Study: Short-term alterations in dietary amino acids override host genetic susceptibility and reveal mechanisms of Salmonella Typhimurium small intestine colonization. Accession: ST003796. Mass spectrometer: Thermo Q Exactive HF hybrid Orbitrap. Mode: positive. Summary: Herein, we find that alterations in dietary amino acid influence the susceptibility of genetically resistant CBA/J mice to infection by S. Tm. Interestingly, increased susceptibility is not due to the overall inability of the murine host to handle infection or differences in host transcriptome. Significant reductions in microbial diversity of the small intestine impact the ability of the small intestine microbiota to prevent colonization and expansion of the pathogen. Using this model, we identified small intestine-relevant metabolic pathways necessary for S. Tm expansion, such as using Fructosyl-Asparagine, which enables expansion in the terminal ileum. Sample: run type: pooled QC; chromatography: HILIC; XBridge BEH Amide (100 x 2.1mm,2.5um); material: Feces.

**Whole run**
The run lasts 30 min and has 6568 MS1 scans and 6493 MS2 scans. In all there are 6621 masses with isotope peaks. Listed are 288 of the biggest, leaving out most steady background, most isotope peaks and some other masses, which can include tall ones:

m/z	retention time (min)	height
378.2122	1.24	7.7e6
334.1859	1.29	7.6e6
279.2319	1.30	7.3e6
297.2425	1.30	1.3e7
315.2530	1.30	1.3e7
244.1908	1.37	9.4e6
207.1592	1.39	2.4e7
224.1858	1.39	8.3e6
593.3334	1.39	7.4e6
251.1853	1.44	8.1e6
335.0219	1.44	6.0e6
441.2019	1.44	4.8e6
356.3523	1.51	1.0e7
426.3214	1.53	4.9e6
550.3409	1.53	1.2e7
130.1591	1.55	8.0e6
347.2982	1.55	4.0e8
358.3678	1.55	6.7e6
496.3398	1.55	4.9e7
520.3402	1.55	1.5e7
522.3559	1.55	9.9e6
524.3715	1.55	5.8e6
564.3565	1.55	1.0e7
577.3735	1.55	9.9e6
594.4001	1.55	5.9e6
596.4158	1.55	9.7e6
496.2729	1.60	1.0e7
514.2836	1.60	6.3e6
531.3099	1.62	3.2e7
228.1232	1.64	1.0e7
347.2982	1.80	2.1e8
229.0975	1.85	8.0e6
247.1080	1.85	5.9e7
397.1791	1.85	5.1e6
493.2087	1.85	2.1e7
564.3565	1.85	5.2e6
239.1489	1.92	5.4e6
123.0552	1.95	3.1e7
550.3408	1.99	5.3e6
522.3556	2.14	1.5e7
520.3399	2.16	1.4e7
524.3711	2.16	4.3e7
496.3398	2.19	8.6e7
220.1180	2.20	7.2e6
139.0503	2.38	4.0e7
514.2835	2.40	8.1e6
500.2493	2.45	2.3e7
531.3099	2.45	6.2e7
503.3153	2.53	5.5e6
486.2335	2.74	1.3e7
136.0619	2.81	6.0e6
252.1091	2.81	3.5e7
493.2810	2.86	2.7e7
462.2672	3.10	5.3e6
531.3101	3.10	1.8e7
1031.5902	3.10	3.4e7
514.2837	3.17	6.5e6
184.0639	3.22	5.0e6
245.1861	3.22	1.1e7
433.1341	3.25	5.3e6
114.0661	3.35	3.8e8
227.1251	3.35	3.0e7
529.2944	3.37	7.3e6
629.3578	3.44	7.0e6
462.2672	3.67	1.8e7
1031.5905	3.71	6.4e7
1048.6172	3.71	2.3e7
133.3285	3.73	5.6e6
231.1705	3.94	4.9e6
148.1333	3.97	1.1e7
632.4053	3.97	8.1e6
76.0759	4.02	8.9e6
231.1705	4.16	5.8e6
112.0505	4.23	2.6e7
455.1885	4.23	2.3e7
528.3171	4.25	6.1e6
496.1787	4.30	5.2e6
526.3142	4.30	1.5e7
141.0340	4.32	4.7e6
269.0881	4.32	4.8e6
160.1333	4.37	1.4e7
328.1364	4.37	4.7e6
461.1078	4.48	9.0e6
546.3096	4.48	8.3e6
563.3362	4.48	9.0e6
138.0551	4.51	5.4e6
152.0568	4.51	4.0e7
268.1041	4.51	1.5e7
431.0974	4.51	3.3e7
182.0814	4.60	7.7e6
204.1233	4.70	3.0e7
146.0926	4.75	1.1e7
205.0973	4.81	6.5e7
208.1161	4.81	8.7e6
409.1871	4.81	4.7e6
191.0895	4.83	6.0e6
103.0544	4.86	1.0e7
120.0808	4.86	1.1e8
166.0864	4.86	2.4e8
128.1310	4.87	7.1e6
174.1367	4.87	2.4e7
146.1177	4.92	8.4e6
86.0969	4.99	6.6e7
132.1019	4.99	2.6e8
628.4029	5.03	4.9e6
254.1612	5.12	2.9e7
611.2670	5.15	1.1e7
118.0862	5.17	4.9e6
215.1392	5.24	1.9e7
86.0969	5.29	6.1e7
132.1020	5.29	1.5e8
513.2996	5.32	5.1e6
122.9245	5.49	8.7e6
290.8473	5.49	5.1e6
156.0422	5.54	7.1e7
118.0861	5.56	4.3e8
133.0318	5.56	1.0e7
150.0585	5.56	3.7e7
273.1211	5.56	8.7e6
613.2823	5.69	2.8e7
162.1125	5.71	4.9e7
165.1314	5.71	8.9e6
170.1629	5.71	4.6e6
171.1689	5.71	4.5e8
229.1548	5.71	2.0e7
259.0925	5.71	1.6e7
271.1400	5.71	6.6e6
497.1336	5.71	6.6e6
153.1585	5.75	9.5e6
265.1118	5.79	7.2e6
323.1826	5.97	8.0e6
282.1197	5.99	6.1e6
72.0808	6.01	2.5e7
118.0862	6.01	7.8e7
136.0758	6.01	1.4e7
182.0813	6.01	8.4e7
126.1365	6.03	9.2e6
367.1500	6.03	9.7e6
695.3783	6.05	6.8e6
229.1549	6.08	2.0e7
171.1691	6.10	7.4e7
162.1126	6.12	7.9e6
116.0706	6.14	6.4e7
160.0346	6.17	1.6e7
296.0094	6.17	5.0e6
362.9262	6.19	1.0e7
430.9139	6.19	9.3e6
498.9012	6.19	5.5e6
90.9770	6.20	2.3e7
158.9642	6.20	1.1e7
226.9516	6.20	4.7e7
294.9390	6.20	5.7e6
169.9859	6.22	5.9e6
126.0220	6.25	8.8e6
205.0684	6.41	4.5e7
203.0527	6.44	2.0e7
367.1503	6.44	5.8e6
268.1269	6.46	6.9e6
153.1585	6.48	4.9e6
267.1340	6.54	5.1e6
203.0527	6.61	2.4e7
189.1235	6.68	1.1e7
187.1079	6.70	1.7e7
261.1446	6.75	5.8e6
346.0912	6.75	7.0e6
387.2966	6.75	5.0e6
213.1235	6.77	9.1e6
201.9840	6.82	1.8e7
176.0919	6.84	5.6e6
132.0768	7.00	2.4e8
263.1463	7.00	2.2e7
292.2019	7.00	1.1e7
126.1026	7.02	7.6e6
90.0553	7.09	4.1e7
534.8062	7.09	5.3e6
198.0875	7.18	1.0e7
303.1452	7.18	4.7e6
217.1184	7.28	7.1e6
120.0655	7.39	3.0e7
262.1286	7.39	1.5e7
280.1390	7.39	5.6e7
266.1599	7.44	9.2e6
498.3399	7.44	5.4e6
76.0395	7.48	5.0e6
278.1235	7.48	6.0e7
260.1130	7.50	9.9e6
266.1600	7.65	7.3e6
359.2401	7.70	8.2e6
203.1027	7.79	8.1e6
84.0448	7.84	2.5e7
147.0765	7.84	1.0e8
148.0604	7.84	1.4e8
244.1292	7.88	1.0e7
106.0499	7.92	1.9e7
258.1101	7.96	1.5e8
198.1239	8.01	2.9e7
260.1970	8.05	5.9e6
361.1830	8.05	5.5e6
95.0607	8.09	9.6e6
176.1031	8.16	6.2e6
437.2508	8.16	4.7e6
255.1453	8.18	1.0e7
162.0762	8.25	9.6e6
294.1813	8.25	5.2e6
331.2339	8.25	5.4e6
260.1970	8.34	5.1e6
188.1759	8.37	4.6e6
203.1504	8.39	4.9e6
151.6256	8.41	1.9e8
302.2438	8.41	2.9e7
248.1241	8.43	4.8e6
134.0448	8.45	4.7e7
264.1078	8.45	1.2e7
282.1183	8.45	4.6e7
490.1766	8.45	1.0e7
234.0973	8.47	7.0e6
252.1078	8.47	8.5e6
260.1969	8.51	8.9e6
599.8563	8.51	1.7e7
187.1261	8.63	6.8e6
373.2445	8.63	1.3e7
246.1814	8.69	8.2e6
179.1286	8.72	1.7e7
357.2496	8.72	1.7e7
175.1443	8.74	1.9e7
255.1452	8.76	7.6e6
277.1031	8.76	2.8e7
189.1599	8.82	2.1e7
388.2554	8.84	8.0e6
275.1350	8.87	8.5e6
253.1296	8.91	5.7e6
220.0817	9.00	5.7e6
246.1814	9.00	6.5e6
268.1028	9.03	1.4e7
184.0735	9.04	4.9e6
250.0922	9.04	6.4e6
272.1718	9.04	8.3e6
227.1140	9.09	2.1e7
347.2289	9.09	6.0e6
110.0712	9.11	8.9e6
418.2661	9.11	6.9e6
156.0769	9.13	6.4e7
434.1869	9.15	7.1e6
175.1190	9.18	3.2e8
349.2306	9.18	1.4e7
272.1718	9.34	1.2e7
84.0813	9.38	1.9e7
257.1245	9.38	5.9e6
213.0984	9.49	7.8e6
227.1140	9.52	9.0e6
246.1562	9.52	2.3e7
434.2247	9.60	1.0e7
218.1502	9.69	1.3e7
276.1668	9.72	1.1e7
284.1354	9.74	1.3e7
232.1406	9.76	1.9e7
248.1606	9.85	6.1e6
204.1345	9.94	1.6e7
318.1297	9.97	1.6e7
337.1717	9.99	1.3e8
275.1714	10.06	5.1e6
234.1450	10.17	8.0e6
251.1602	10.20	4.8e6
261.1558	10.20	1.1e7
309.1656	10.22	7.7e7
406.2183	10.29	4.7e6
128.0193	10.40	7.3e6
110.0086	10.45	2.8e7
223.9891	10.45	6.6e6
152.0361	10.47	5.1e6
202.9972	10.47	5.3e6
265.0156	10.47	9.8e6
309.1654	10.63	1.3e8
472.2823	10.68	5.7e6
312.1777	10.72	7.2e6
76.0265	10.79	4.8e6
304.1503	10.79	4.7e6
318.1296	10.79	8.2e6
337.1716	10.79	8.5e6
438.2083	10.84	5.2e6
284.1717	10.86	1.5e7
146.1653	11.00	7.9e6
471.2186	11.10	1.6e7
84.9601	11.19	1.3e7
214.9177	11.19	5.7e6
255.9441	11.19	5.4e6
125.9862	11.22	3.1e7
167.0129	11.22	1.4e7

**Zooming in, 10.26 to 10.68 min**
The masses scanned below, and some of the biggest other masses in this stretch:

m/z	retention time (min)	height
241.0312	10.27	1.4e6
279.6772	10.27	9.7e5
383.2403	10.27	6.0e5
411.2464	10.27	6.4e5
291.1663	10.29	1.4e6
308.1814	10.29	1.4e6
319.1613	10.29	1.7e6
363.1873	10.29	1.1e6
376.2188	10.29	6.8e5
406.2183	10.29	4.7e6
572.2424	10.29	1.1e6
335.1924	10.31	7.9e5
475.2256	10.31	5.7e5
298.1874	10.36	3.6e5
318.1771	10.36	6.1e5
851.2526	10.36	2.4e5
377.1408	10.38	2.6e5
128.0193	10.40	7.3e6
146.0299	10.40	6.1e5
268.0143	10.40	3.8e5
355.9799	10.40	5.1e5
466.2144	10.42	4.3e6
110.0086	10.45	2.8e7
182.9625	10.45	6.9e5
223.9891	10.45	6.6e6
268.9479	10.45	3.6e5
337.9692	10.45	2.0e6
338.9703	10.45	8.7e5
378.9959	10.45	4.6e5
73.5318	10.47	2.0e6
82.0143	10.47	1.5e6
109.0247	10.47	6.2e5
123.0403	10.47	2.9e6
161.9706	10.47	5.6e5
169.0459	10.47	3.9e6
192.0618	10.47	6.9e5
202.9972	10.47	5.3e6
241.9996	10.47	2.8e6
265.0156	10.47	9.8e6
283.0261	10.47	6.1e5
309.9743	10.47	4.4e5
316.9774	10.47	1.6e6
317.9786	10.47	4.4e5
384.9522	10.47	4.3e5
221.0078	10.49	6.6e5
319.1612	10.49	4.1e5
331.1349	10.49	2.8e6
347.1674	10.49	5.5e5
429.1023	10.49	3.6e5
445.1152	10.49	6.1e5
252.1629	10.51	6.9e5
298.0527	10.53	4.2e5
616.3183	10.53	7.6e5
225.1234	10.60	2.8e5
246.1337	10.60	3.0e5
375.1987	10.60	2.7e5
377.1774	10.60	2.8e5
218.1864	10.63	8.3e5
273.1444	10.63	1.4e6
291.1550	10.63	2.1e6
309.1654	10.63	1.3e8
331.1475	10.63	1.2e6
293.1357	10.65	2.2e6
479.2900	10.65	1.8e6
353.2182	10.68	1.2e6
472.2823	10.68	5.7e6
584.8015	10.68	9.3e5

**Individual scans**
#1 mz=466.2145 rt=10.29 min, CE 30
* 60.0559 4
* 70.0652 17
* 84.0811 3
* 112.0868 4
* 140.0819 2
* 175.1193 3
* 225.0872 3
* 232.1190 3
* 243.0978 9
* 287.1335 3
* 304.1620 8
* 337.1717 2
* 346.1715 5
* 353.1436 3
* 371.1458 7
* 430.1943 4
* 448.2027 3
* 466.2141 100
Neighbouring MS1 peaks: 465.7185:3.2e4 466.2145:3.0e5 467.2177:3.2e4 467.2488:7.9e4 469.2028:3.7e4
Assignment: Likely formula C17H31N5O10 ([M+H]+, ion C17H32N5O10+).
Candidates for C17H31N5O10 [M+H]+, with the chance of each:
  N=C(N)NCCCC(NCC(=O)C(O)C(O)C(O)CO)C(=O)NC(CCC(=O)O)C(=O)O (in silico) 0.10
  NC(N)=NCCCC(NCC1(O)OCC(O)C(O)C1O)C(=O)NC(CCC(=O)O)C(=O)O (in silico) 0.07
  other 0.83
Annotated peaks:
  70.0652 C4H8N+
  84.0811 C5H10N+
  112.0868 C5H10N3+
  140.0819 C6H10N3O+
  175.1193 C6H15N4O2+
  225.0872 C10H13N2O4+
  243.0978 C10H15N2O5+
  287.1335 C10H23O9+
  304.1620 C11H22N5O5+
  337.1717 C12H25N4O7+
  371.1458 C16H23N2O8+
  430.1943 C17H28N5O8+
  466.2141 precursor

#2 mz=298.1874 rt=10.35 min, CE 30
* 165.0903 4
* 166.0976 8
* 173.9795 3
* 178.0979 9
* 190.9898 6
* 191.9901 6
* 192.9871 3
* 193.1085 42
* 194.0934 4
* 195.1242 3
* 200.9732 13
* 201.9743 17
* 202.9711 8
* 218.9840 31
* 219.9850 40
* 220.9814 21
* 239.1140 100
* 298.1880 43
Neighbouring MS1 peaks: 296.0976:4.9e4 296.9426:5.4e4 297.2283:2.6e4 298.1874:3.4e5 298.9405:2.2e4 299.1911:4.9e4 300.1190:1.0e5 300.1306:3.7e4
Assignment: Neutral losses: C3H9N to 239.1140. By mass alone: 166.0976 C8H12N3O+.

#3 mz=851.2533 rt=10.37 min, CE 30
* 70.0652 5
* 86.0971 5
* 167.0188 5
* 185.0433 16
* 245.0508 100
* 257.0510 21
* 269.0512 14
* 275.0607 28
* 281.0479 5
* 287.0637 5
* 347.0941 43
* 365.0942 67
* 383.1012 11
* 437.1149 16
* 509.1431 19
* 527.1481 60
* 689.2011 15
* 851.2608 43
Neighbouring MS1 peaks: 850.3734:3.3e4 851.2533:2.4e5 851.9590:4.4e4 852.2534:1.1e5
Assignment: Neutral losses: C6H10O5 to 689.2011, C12H20O10 to 527.1481.

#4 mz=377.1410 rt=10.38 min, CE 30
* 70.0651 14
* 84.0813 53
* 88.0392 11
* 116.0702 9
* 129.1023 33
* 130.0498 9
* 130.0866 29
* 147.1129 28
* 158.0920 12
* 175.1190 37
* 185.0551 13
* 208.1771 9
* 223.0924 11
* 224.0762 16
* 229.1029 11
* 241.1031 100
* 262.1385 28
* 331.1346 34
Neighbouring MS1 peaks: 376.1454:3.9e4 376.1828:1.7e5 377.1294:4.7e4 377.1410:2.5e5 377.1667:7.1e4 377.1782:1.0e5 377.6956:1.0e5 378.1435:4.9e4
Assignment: Neutral losses: CH2O2 to 331.1346. By mass alone: 147.1129 C6H15N2O2+, 130.0866 C6H12NO2+, 130.0498 C5H8NO3+, 129.1023 C6H13N2O+, 88.0392 C3H6NO2+, 84.0813 C5H10N+, 70.0651 C4H8N+. The spectrum may be mixed.

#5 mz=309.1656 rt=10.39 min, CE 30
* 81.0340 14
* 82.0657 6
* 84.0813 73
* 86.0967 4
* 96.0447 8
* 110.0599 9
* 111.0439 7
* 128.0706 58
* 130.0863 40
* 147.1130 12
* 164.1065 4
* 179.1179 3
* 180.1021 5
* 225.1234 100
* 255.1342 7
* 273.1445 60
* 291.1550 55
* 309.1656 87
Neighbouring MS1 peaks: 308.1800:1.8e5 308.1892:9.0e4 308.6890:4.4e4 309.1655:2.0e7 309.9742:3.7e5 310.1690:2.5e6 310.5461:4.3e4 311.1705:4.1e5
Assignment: Putatively fructosyl-lysine (C12H24N2O7, [M+H]+): NC(CCCCNCC(=O)C(O)C(O)C(O)CO)C(=O)O Stereochemistry is not determined.
Annotated peaks:
  81.0340 C5H5O+
  82.0657 C5H8N+
  84.0813 C5H10N+
  86.0967 C5H12N+
  96.0447 C5H6NO+
  110.0599 C6H8NO+
  111.0439 C6H7O2+
  128.0706 C6H10NO2+
  130.0863 C6H12NO2+
  147.1130 C6H15N2O2+
  164.1065 C10H14NO+
  180.1021 C10H14NO2+
  225.1234 C11H17N2O3+
  255.1342 C12H19N2O4+
  273.1445 C12H21N2O5+
  291.1550 C12H23N2O6+
  309.1656 precursor

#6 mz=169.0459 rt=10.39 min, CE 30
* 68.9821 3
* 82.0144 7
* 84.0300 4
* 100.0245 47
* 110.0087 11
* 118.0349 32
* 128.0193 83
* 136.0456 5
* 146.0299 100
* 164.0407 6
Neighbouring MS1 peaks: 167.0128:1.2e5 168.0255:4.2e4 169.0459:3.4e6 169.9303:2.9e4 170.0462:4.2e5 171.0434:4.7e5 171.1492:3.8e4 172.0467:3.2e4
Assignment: Likely magnesium adduct ion: MgC5H9N2O3+.

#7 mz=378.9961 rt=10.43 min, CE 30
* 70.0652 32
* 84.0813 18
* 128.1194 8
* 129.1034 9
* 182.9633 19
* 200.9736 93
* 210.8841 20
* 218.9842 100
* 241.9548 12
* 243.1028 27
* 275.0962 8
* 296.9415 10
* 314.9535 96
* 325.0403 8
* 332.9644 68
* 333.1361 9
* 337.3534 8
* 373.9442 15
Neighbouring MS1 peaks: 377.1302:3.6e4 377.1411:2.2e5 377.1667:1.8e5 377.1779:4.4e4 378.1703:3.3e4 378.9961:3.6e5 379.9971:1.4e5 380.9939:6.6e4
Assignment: By mass alone: 70.0652 C4H8N+.

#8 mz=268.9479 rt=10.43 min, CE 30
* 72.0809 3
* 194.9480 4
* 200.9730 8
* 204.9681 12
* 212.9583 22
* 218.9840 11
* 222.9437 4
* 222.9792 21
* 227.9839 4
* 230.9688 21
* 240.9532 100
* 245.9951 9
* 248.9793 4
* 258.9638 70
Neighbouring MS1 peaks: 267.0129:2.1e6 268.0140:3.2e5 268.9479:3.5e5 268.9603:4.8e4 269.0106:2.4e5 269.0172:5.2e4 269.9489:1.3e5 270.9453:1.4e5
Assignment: Likely inorganic or metal-containing ion.

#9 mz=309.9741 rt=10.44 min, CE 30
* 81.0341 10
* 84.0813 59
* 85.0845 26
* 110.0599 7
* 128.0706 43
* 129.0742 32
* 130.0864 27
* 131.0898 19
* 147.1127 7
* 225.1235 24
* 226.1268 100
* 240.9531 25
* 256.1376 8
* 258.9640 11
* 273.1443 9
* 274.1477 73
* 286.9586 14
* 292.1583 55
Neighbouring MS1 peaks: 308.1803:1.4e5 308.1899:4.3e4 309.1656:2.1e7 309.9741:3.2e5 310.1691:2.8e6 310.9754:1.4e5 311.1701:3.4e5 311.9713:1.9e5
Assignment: By mass alone: 84.0813 C5H10N+. The spectrum may be mixed.

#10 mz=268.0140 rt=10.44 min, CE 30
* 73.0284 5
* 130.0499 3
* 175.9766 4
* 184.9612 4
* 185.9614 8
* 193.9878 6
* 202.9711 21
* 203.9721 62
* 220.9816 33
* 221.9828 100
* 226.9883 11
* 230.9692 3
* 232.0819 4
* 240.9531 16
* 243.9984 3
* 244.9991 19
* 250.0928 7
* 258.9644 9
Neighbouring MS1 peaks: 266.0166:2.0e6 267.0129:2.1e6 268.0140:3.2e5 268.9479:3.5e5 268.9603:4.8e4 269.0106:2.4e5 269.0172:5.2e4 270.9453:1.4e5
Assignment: Likely inorganic or metal-containing ion.

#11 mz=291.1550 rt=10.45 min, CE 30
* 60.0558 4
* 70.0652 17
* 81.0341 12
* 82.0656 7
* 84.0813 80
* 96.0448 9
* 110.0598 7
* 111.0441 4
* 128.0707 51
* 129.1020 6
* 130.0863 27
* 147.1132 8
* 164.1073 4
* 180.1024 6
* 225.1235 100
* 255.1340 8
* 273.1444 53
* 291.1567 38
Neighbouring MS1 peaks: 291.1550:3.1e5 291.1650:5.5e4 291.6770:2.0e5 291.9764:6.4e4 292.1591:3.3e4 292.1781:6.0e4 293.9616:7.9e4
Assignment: Elutes with scan 5, and the two masses fit one molecule, C12H24N2O7, as [M+H]+ there and [M+H-H2O]+ here. So this ion is probably C12H23N2O6+.
Annotated peaks:
  70.0652 C4H8N+
  81.0341 C5H5O+
  82.0656 C5H8N+
  84.0813 C5H10N+
  96.0448 C5H6NO+
  110.0598 C6H8NO+
  111.0441 C6H7O2+
  128.0707 C6H10NO2+
  129.1020 C6H13N2O+
  130.0863 C6H12NO2+
  147.1132 C6H15N2O2+
  180.1024 C10H14NO2+
  225.1235 C11H17N2O3+
  255.1340 C12H19N2O4+
  273.1444 C12H21N2O5+
  291.1567 precursor

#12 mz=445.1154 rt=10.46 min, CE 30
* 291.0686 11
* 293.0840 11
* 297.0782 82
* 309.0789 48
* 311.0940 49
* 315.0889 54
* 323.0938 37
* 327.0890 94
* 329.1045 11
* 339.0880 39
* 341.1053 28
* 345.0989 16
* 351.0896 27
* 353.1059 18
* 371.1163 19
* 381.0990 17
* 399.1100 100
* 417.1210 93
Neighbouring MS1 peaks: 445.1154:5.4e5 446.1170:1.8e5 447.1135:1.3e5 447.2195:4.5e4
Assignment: Tentative formulas, best first: C18H22N4NaO6S+ 0.15. Neutral losses: CO to 417.1210, CH2O2 to 399.1100, CH2O2 + H2O to 381.0990, C2H2O3 to 371.1163.

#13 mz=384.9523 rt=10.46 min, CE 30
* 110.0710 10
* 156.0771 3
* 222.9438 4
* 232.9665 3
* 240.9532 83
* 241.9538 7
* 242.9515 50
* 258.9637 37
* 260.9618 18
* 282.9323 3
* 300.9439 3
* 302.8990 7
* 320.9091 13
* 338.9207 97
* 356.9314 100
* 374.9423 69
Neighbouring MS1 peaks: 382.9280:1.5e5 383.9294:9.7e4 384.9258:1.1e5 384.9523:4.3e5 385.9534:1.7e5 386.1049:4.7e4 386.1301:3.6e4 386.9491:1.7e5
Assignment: Likely inorganic or metal-containing ion.

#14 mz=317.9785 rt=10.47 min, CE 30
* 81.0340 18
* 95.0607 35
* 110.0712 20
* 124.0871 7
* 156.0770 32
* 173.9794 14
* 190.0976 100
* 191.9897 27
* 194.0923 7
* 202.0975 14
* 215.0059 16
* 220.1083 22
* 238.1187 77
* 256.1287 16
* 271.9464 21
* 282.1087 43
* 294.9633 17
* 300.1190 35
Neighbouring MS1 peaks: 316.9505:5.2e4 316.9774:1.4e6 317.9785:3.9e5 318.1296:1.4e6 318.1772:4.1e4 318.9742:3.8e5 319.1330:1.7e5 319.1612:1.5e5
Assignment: By mass alone: 110.0712 C5H8N3+, 95.0607 C5H7N2+. The spectrum may be mixed.

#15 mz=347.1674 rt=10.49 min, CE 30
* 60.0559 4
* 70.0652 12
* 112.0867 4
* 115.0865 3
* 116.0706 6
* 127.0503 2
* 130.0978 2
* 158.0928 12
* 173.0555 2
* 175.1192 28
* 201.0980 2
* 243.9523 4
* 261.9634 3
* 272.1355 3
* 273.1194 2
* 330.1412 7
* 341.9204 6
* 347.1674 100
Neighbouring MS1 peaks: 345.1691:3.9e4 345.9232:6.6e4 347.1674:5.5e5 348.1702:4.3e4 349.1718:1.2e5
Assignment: Likely formula C12H22N6O6 ([M+H]+, ion C12H23N6O6+).
Annotated peaks:
  70.0652 C4H8N+
  112.0867 C5H10N3+
  115.0865 C5H11N2O+
  116.0706 C5H10NO2+
  127.0503 C5H7N2O2+
  130.0978 C5H12N3O+
  158.0928 C6H12N3O2+
  173.0555 C6H9N2O4+
  175.1192 C6H15N4O2+
  201.0980 C7H13N4O3+
  272.1355 C10H18N5O4+
  273.1194 C10H17N4O5+
  330.1412 C12H20N5O6+
  347.1674 precursor

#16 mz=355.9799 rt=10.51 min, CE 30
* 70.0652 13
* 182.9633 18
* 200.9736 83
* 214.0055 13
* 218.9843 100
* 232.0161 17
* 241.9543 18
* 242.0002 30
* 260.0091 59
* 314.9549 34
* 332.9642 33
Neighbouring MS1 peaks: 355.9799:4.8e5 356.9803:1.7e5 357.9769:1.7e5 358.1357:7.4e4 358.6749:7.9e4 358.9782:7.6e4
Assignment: Likely inorganic or metal-containing ion.

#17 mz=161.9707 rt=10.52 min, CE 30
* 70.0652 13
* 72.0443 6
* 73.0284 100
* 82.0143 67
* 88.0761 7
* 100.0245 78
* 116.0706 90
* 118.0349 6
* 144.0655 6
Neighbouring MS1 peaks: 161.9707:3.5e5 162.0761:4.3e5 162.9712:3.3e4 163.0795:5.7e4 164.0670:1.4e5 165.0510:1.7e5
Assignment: Neutral losses: SO3 to 82.0143. The spectrum may be mixed.

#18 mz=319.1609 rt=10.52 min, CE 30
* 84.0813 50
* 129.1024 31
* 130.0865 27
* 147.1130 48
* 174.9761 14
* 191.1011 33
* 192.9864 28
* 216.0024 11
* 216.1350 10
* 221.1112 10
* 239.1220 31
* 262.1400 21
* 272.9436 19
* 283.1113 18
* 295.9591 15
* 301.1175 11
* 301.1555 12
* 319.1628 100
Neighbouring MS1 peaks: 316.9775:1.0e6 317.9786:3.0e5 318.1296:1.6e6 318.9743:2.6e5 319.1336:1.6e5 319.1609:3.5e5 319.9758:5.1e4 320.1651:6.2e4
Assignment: Likely formula C12H22N4O6 ([M+H]+, ion C12H23N4O6+).
Annotated peaks:
  84.0813 C5H10N+
  129.1024 C6H13N2O+
  130.0865 C6H12NO2+
  147.1130 C6H15N2O2+
  216.1350 C9H18N3O3+
  262.1400 C10H20N3O5+
  319.1628 precursor

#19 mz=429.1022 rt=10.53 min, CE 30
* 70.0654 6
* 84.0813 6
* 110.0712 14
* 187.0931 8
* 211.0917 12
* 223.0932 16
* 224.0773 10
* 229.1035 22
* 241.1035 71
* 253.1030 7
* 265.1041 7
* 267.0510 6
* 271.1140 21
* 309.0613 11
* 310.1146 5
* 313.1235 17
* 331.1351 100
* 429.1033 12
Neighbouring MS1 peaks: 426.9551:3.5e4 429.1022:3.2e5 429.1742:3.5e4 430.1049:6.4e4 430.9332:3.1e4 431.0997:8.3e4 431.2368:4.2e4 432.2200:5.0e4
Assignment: By mass alone: 110.0712 C5H8N3+, 70.0654 C4H8N+.

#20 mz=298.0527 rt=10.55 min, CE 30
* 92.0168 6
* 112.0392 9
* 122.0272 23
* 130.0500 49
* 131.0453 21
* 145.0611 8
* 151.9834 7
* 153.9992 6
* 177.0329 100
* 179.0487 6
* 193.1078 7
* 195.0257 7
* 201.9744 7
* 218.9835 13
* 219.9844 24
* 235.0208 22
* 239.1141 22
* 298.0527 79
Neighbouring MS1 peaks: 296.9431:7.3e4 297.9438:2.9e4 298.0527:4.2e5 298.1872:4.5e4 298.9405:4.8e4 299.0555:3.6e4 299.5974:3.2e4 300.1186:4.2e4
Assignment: [M+H]+ of C8H15N3O5S2; probably Cystinylglycine, NC(CSSCC(N)C(=O)NCC(=O)O)C(=O)O or a near isomer. Class: Carboxylic acids and derivatives.
Annotated peaks:
  92.0168 C2H6NOS+
  112.0392 C5H6NO2+
  122.0272 C3H8NO2S+
  130.0500 C5H8NO3+
  131.0453 C4H7N2O3+
  145.0611 C5H9N2O3+
  151.9834 C3H6NO2S2+
  153.9992 C3H8NO2S2+
  177.0329 C5H9N2O3S+
  179.0487 C5H11N2O3S+
  195.0257 C5H11N2O2S2+
  201.9744 C5H4N3O2S2+
  219.9844 C5H6N3O3S2+
  235.0208 C7H11N2O3S2+
  298.0527 precursor

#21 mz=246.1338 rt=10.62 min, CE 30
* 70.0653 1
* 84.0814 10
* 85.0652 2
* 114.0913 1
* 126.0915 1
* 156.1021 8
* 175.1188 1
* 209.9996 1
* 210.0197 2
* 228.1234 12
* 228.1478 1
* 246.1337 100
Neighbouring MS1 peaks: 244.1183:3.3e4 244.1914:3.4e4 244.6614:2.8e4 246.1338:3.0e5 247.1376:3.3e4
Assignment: Composition C11H20NO5+; not identified further.
Annotated peaks:
  70.0653 C4H8N+
  84.0814 C5H10N+
  85.0652 C5H9O+
  114.0913 C6H12NO+
  126.0915 C7H12NO+
  156.1021 C8H14NO2+
  228.1234 C11H18NO4+
  246.1337 precursor

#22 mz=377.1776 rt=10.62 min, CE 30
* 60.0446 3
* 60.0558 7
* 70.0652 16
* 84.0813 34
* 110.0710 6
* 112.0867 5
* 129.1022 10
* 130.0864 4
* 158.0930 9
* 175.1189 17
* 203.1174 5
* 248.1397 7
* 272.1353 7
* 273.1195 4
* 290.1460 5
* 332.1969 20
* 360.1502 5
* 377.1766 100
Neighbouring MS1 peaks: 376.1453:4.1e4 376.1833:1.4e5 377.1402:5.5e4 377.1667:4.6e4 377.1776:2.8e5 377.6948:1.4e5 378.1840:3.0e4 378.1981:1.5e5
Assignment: Neutral losses: NH3 to 360.1502. By mass alone: 158.0930 C6H12N3O2+, 130.0864 C6H12NO2+, 129.1022 C6H13N2O+, 112.0867 C5H10N3+, 110.0710 C5H8N3+, 70.0652 C4H8N+, 60.0446 C2H6NO+.

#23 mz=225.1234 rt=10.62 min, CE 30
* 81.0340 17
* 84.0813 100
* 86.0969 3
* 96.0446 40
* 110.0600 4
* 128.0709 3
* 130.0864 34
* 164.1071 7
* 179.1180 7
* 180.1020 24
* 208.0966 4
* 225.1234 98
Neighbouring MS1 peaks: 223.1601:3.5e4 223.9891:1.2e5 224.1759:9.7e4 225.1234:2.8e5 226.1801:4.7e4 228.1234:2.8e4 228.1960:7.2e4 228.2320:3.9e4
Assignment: Composition C11H17N2O3+; not identified further. Class: Carboxylic acids and derivatives.
Annotated peaks:
  81.0340 C5H5O+
  84.0813 C5H10N+
  96.0446 C5H6NO+
  110.0600 C6H8NO+
  130.0864 C6H12NO2+
  164.1071 C10H14NO+
  179.1180 C10H15N2O+
  180.1020 C10H14NO2+
  208.0966 C11H14NO3+
  225.1234 precursor

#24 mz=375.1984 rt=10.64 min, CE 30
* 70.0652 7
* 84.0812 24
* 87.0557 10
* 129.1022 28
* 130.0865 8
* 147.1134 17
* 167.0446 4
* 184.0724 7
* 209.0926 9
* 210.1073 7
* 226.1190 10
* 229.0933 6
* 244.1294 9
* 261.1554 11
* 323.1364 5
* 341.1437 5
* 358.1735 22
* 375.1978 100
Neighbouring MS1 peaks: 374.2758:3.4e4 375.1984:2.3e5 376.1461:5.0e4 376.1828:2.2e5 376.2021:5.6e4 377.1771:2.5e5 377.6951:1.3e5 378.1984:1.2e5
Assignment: By mass alone: 147.1134 C6H15N2O2+, 130.0865 C6H12NO2+, 129.1022 C6H13N2O+, 87.0557 C3H7N2O+, 84.0812 C5H10N+, 70.0652 C4H8N+.

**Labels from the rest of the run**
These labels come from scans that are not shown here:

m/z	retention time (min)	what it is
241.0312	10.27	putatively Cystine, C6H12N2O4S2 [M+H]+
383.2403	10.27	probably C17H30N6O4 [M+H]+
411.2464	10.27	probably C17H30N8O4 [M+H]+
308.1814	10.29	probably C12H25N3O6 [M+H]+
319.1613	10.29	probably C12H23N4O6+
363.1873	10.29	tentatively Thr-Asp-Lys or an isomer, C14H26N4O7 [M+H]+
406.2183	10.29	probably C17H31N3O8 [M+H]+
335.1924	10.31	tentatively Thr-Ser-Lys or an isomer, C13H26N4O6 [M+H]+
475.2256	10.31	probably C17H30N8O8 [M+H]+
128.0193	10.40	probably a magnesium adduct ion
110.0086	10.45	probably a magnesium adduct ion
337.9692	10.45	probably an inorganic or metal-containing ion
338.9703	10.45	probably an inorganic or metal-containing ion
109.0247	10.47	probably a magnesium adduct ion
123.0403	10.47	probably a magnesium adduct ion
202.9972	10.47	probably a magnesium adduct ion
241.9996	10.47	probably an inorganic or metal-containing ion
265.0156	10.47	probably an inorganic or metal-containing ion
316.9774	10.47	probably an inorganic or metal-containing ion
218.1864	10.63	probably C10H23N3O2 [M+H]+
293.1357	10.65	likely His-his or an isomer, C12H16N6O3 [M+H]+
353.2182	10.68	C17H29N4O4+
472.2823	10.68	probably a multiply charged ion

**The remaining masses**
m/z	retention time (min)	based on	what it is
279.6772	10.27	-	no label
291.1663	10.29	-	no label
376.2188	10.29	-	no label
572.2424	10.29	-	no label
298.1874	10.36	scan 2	no label
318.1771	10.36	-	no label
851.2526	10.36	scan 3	no label
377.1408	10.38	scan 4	no label
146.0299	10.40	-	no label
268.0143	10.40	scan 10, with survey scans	probably an isotope peak of 265.0156
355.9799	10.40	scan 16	probably an inorganic or metal-containing ion
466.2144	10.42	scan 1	probably C17H31N5O10 [M+H]+
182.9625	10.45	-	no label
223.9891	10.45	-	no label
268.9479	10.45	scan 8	probably an inorganic or metal-containing ion
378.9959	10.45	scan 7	no label
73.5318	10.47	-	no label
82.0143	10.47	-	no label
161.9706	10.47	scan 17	no label
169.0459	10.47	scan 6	probably a magnesium adduct ion
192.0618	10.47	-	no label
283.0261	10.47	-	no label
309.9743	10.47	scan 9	no label
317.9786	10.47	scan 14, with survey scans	probably an isotope peak of 316.9774
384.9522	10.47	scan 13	probably an inorganic or metal-containing ion
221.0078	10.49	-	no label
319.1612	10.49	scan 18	probably C12H22N4O6 [M+H]+
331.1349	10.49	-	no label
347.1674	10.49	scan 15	probably C12H22N6O6 [M+H]+
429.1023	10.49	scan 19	no label
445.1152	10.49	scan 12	no label
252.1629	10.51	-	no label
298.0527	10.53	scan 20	likely Cystinylglycine or an isomer, C8H15N3O5S2 [M+H]+
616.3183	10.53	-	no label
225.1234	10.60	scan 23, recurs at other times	C11H17N2O3+ (perhaps background, or a peak's tail)
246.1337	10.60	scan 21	C11H20NO5+
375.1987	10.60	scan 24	no label
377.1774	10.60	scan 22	no label
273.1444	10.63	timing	probably [M+H-2H2O]+ of the molecule that gives 309.1654 (putatively fructosyl-lysine)
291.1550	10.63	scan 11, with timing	probably [M+H-H2O]+ of the molecule that gives 309.1654 (putatively fructosyl-lysine)
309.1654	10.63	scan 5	putatively fructosyl-lysine, C12H24N2O7 [M+H]+
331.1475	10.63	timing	probably [M+Na]+ of the molecule that gives 309.1654 (putatively fructosyl-lysine)
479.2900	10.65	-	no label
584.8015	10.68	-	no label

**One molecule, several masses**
- At 10.63 min, 4 masses probably come from one molecule, putatively fructosyl-lysine (C12H24N2O7): 309.1654 [M+H]+, 331.1475 [M+Na]+, 291.1550 [M+H-H2O]+ and 273.1444 [M+H-2H2O]+.